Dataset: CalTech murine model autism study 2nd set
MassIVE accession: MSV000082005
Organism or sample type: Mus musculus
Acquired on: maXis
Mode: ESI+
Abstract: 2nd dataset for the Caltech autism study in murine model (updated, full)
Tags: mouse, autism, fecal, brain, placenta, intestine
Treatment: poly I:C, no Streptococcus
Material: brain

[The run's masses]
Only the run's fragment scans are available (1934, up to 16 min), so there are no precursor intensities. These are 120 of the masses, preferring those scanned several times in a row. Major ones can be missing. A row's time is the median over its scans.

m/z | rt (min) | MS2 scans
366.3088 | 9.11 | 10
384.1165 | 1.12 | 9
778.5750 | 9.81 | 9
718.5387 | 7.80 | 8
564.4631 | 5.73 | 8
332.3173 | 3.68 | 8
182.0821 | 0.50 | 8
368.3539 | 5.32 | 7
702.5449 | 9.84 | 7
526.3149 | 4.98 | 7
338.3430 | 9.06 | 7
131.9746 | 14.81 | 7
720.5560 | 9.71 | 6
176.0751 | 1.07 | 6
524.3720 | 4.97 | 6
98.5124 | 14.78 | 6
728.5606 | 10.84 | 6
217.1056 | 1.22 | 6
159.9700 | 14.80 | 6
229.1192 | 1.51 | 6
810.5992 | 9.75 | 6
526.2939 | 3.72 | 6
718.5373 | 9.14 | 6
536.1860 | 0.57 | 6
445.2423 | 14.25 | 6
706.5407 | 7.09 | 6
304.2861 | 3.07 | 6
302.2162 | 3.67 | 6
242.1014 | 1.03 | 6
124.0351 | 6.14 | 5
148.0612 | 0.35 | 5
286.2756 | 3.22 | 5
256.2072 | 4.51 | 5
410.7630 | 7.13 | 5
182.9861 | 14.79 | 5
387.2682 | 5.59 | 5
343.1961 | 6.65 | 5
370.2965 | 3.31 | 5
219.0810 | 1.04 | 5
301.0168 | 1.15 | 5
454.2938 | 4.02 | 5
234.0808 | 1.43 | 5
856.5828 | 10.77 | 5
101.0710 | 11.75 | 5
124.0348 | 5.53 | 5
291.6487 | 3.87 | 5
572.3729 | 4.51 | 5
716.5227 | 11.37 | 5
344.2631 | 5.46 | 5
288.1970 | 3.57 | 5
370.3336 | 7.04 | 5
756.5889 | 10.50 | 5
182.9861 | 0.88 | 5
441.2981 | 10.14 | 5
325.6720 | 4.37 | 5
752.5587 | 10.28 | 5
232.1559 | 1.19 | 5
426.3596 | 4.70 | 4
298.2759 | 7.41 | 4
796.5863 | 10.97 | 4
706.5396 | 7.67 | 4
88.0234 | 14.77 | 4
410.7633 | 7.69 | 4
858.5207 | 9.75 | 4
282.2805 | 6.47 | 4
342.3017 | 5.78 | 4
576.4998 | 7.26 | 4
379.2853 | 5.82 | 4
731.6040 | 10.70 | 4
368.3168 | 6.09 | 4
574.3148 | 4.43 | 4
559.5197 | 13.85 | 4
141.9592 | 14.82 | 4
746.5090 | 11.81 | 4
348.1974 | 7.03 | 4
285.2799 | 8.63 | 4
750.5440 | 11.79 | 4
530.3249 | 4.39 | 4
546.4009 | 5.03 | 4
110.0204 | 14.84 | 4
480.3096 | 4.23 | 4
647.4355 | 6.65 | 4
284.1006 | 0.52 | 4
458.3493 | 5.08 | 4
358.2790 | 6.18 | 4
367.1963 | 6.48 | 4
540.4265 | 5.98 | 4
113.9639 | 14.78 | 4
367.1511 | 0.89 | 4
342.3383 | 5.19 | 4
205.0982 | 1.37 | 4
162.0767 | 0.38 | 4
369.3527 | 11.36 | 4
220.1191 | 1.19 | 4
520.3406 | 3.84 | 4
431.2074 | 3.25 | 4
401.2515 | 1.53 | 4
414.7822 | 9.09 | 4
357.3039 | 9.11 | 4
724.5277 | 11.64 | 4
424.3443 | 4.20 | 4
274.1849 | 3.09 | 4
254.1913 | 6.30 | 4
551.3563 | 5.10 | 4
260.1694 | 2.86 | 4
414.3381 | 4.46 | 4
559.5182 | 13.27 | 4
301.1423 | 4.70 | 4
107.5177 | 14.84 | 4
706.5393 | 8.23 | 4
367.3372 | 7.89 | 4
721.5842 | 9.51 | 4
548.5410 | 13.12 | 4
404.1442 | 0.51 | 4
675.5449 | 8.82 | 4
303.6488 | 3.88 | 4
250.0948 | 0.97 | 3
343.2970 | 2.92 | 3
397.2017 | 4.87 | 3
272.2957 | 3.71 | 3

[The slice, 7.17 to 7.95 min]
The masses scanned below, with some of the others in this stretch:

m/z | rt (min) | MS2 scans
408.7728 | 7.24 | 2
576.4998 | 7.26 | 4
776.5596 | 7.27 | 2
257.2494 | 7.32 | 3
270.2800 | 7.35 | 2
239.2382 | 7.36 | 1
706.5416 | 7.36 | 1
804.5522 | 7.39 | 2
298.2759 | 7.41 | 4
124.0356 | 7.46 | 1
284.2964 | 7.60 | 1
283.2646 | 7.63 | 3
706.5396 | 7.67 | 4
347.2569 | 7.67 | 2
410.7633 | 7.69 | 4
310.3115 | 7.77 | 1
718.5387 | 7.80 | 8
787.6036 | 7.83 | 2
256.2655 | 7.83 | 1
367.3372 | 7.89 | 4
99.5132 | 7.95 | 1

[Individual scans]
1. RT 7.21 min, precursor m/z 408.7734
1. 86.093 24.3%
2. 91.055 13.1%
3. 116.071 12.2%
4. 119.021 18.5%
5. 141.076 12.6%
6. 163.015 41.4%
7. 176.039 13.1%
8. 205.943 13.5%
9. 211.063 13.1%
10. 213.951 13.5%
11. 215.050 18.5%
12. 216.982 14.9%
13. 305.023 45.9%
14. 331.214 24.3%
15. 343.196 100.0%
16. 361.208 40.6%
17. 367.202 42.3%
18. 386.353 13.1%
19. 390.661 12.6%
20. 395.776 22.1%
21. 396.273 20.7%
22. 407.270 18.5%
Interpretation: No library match. No formula scored well. Low-mass fragments fit 116.071 C5H10NO2+, 91.055 C7H7+.

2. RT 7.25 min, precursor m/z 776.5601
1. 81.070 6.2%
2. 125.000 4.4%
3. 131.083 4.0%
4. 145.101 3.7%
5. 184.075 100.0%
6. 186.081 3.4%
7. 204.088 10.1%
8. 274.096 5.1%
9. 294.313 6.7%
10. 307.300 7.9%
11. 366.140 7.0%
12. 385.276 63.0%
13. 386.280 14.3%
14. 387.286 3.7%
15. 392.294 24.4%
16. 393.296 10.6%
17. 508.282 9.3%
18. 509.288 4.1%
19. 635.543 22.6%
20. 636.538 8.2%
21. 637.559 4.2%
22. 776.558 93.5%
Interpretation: The ion is C45H79NO7P+. Class: Glycerophospholipids.

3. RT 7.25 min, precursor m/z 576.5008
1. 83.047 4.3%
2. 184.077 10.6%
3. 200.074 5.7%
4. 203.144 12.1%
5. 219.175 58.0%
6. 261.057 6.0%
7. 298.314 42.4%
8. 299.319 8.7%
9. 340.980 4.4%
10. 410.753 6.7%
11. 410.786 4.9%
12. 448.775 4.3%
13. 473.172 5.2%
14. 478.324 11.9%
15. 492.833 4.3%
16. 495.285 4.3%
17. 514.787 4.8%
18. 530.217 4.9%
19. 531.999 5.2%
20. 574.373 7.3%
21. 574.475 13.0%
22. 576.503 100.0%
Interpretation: Peaks explained: 298.314 C19H40NO+, 219.175 C15H23O+, 203.144 C14H19O+, 184.077 C12H10NO+. Ion formula probably C36H66NO4+.

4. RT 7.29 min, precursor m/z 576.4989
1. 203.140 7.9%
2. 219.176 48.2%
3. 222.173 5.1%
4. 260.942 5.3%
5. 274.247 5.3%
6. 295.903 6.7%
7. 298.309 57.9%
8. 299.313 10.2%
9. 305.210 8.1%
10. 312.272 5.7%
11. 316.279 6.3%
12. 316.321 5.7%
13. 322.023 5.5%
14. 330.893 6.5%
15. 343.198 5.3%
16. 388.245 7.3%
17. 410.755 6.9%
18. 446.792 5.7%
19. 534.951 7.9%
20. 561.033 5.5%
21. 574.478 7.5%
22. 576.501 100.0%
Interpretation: Assigned ions: 316.321 C19H42NO2+, 305.210 C19H29O3+, 219.176 C15H23O+. Ion formula probably C36H66NO4+.

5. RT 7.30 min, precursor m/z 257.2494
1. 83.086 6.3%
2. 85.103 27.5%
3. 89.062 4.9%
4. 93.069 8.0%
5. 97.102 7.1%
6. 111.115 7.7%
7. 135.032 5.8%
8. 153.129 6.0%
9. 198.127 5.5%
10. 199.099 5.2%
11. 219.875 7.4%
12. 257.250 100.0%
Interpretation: Fragment formulas: 97.102 C7H13+, 85.103 C6H13+, 83.086 C6H11+. [M+H]+ of C16H32O2; a weak lead is Palmitic acid, CCCCCCCCCCCCCCCC(=O)O or something close to it.

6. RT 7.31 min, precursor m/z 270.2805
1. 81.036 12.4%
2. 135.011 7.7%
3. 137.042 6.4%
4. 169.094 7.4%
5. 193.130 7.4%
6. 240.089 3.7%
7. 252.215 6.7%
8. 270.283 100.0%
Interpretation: Ion formula probably C17H36NO+. A better scan would help confirm this.

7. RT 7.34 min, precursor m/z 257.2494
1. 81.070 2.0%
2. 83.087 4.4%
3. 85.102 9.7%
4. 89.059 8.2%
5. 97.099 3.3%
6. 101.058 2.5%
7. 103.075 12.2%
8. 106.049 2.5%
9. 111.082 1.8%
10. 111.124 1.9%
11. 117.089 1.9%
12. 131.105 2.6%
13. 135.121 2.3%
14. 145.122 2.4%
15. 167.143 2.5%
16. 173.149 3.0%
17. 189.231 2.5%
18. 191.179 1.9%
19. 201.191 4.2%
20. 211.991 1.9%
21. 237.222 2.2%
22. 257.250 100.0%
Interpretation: Likely formula C16H32O2 ([M+H]+, ion C16H33O2+). Class: Fatty Acyls.
Ranked candidates for C16H32O2 [M+H]+: Methyl pentadecanoate, CCCCCCCCCCCCCCC(=O)OC (25%); Ethyl myristate, CCCCCCCCCCCCCC(=O)OCC (6%); Palmitic acid, CCCCCCCCCCCCCCCC(=O)O (3%); other (66%)

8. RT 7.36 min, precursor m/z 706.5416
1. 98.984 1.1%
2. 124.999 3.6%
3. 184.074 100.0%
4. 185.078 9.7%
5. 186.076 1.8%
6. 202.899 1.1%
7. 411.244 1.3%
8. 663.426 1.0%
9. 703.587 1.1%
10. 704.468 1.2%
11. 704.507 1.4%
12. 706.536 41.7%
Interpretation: phosphatidylcholine; PC 30:0; C38H76NO8P; [M+H]+. Only the total of carbons and double bonds is known.

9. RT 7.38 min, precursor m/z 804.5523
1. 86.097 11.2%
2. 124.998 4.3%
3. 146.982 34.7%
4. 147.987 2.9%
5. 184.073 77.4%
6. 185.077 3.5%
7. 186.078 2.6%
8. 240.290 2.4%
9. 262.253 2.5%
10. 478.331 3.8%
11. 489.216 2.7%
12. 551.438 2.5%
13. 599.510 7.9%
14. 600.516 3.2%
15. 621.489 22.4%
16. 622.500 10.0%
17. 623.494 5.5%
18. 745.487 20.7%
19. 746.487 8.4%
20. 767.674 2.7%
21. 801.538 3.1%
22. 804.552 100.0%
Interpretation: The ion is C44H80NNaO8P+. Class: Glycerophospholipids.

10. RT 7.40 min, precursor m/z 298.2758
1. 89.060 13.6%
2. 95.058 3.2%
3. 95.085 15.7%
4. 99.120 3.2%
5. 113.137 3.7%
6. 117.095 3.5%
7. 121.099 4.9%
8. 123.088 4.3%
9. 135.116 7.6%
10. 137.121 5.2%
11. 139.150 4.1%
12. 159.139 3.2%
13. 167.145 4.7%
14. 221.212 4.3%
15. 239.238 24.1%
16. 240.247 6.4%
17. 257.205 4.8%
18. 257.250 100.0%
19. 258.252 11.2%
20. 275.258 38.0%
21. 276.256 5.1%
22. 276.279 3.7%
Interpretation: Fragment formulas: 257.250 C16H33O2+, 239.238 C16H31O+. The ion is C18H36NO2+.

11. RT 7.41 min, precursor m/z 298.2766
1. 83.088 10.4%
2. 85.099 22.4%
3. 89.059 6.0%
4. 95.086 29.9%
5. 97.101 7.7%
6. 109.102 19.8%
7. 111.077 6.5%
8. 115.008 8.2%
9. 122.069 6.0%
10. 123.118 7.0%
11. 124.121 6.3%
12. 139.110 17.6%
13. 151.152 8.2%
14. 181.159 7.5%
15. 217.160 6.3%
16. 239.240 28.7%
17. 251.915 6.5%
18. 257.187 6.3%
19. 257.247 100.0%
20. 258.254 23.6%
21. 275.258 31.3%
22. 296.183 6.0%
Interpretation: The ion is C18H36NO2+. A better scan would help confirm this.

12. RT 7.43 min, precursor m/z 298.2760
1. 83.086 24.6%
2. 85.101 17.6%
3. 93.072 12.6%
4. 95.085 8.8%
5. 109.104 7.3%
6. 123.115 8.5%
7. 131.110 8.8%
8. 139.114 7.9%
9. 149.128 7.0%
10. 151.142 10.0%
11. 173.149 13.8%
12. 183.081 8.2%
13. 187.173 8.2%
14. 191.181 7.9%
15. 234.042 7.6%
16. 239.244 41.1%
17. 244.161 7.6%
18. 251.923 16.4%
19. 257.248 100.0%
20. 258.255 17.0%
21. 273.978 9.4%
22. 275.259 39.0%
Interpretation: The ion is C18H36NO2+.

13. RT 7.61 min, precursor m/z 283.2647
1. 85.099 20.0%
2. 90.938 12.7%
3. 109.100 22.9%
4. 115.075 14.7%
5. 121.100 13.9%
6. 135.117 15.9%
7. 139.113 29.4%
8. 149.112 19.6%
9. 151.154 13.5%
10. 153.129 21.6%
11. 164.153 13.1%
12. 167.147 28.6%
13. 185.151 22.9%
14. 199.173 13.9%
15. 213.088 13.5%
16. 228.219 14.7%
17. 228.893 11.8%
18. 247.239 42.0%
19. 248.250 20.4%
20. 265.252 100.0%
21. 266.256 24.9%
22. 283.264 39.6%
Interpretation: The ion is C18H35O2+.

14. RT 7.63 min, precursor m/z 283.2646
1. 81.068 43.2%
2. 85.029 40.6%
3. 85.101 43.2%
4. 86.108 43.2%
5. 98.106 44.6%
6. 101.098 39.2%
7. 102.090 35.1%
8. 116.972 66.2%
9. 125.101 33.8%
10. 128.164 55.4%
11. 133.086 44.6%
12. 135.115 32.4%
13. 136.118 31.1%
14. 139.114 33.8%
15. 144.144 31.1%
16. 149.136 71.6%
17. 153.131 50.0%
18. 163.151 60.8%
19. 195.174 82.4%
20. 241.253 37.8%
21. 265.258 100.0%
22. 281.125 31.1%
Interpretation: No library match. No formula scored well. Low-mass fragments fit 139.114 C9H15O+, 85.101 C6H13+, 85.029 C4H5O2+.

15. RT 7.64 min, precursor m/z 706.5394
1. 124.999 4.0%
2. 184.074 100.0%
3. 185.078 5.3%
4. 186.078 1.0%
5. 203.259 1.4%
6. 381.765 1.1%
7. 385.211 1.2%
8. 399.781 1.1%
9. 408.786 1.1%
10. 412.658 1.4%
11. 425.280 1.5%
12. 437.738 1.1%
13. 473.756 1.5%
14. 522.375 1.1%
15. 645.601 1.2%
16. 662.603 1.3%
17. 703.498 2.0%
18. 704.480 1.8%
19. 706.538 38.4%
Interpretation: Level 3: PC 30:0 | C38H76NO8P | [M+H]+.

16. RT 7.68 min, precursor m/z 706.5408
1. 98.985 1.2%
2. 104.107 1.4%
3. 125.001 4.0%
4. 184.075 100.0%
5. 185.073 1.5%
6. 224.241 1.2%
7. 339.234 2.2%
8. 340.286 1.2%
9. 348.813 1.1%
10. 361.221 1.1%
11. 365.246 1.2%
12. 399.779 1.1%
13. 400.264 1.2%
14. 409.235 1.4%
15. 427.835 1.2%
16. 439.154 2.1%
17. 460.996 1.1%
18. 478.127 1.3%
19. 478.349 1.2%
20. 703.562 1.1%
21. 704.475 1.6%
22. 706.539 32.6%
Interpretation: Level 3: PC 30:0 | C38H76NO8P | [M+H]+.

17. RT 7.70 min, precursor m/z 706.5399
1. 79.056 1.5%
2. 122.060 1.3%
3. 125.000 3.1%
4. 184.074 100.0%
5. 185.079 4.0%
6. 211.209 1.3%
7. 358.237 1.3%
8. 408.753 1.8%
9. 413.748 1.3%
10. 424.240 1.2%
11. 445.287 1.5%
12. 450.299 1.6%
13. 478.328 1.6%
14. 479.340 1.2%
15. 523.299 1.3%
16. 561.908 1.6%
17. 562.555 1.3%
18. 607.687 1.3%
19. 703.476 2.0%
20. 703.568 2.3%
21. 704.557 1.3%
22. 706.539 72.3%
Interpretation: Level 3: PC 30:0 | C38H76NO8P | [M+H]+. Sum composition; the individual chains are not resolved.

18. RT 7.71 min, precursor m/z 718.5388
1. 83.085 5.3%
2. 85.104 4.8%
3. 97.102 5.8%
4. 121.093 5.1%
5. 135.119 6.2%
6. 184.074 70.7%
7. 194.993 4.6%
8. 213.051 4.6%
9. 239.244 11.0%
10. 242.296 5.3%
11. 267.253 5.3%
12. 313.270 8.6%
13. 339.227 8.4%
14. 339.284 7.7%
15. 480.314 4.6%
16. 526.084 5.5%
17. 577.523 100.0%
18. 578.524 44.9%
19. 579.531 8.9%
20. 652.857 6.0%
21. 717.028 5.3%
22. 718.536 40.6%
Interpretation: Peaks explained: 577.523 C37H69O4+, 184.074 C5H15NO4P+, 97.102 C7H13+. The ion is C39H77NO8P+. Class: Glycerophospholipids.

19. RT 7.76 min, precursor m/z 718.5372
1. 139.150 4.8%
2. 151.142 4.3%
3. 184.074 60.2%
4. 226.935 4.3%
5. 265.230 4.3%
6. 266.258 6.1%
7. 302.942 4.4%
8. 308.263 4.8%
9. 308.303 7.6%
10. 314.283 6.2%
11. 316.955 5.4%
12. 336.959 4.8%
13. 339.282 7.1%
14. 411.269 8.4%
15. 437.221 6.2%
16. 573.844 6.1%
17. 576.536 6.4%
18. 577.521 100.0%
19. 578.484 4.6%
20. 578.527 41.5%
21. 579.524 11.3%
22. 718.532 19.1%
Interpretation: The ion is C39H77NO8P+. Class: Glycerophospholipids.

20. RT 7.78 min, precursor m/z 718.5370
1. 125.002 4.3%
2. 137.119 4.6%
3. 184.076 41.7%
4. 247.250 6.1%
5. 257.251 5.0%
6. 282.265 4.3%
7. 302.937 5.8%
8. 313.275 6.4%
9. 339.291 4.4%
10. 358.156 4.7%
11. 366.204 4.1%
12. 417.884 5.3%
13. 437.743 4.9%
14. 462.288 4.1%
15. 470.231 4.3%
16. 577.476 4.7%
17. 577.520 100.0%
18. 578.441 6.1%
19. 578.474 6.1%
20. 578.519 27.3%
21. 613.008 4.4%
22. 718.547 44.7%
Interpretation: Peaks explained: 578.519 C36H68NO4+, 577.520 C37H69O4+, 577.476 C36H66O3P+, 313.275 C19H37O3+. The ion is C39H77NO8P+. Class: Glycerophospholipids.

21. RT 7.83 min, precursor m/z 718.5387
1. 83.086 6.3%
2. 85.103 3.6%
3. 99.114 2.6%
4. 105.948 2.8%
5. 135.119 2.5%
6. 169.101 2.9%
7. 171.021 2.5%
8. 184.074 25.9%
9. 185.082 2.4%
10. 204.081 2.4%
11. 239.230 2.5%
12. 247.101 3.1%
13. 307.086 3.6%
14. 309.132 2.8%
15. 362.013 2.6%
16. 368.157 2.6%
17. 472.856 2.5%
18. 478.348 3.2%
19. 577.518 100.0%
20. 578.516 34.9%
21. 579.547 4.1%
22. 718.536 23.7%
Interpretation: The ion is C39H77NO8P+. Class: Glycerophospholipids.

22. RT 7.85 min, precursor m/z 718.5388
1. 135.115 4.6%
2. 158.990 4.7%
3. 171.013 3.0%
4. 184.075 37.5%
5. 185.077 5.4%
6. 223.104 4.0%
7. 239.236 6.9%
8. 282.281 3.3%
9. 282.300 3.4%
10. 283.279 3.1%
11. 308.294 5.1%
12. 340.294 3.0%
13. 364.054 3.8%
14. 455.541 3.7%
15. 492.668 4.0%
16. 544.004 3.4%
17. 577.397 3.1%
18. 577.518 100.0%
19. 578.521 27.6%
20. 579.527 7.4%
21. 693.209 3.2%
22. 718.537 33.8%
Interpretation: The ion is C39H77NO8P+. Class: Glycerophospholipids.

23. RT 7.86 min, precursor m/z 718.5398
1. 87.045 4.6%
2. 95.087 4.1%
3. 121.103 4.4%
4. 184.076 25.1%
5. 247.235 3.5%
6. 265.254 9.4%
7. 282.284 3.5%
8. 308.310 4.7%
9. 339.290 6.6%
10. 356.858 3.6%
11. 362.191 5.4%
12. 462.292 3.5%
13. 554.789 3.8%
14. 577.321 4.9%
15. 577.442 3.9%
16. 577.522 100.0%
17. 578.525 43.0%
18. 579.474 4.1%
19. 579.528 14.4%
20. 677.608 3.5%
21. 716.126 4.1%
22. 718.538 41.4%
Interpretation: Fragment formulas: 577.522 C37H69O4+, 265.254 C18H33O+, 184.076 C12H10NO+. The ion is C39H77NO8P+. Class: Glycerophospholipids.

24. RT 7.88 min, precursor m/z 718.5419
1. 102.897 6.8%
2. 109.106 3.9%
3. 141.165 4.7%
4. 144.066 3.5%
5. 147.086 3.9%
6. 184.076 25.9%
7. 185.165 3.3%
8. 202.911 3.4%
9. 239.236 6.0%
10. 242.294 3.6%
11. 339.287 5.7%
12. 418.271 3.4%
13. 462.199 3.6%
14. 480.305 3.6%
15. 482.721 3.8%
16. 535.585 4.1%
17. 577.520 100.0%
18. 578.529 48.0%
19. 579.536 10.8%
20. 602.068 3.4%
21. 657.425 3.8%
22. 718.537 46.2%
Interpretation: The ion is C39H77NO8P+. Class: Glycerophospholipids.

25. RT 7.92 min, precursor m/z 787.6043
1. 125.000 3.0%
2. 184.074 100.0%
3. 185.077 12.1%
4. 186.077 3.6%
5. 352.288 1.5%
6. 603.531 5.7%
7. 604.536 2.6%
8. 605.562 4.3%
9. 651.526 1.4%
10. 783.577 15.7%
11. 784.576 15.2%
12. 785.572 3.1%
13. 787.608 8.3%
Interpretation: The ion is C44H85NO8P+. Class: Glycerophospholipids. What was isolated is the M+1 isotope of that ion.

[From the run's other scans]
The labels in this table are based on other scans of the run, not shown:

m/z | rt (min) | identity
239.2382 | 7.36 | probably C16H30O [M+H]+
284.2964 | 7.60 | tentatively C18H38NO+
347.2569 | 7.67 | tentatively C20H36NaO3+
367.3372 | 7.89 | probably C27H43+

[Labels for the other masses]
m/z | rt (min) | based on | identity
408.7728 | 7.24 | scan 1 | unknown
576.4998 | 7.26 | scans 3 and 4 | tentatively C36H66NO4+
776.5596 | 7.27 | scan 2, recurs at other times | C45H79NO7P+ (perhaps background, or a peak's tail)
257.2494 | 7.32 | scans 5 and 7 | tentatively Palmitic acid or an isomer, C16H32O2 [M+H]+
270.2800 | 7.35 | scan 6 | tentatively C17H36NO+
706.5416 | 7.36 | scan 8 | PC 30:0, C38H76NO8P [M+H]+
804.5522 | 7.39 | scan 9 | C44H80NNaO8P+
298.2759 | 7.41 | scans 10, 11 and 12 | C18H36NO2+
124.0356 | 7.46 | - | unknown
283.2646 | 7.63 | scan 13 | probably C18H35O2+
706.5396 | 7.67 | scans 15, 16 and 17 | PC 30:0, C38H76NO8P [M+H]+
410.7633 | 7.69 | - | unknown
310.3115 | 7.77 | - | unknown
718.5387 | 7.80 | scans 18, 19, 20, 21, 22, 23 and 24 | C39H77NO8P+
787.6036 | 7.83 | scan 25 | perhaps an isotope peak of C44H85NO8P+
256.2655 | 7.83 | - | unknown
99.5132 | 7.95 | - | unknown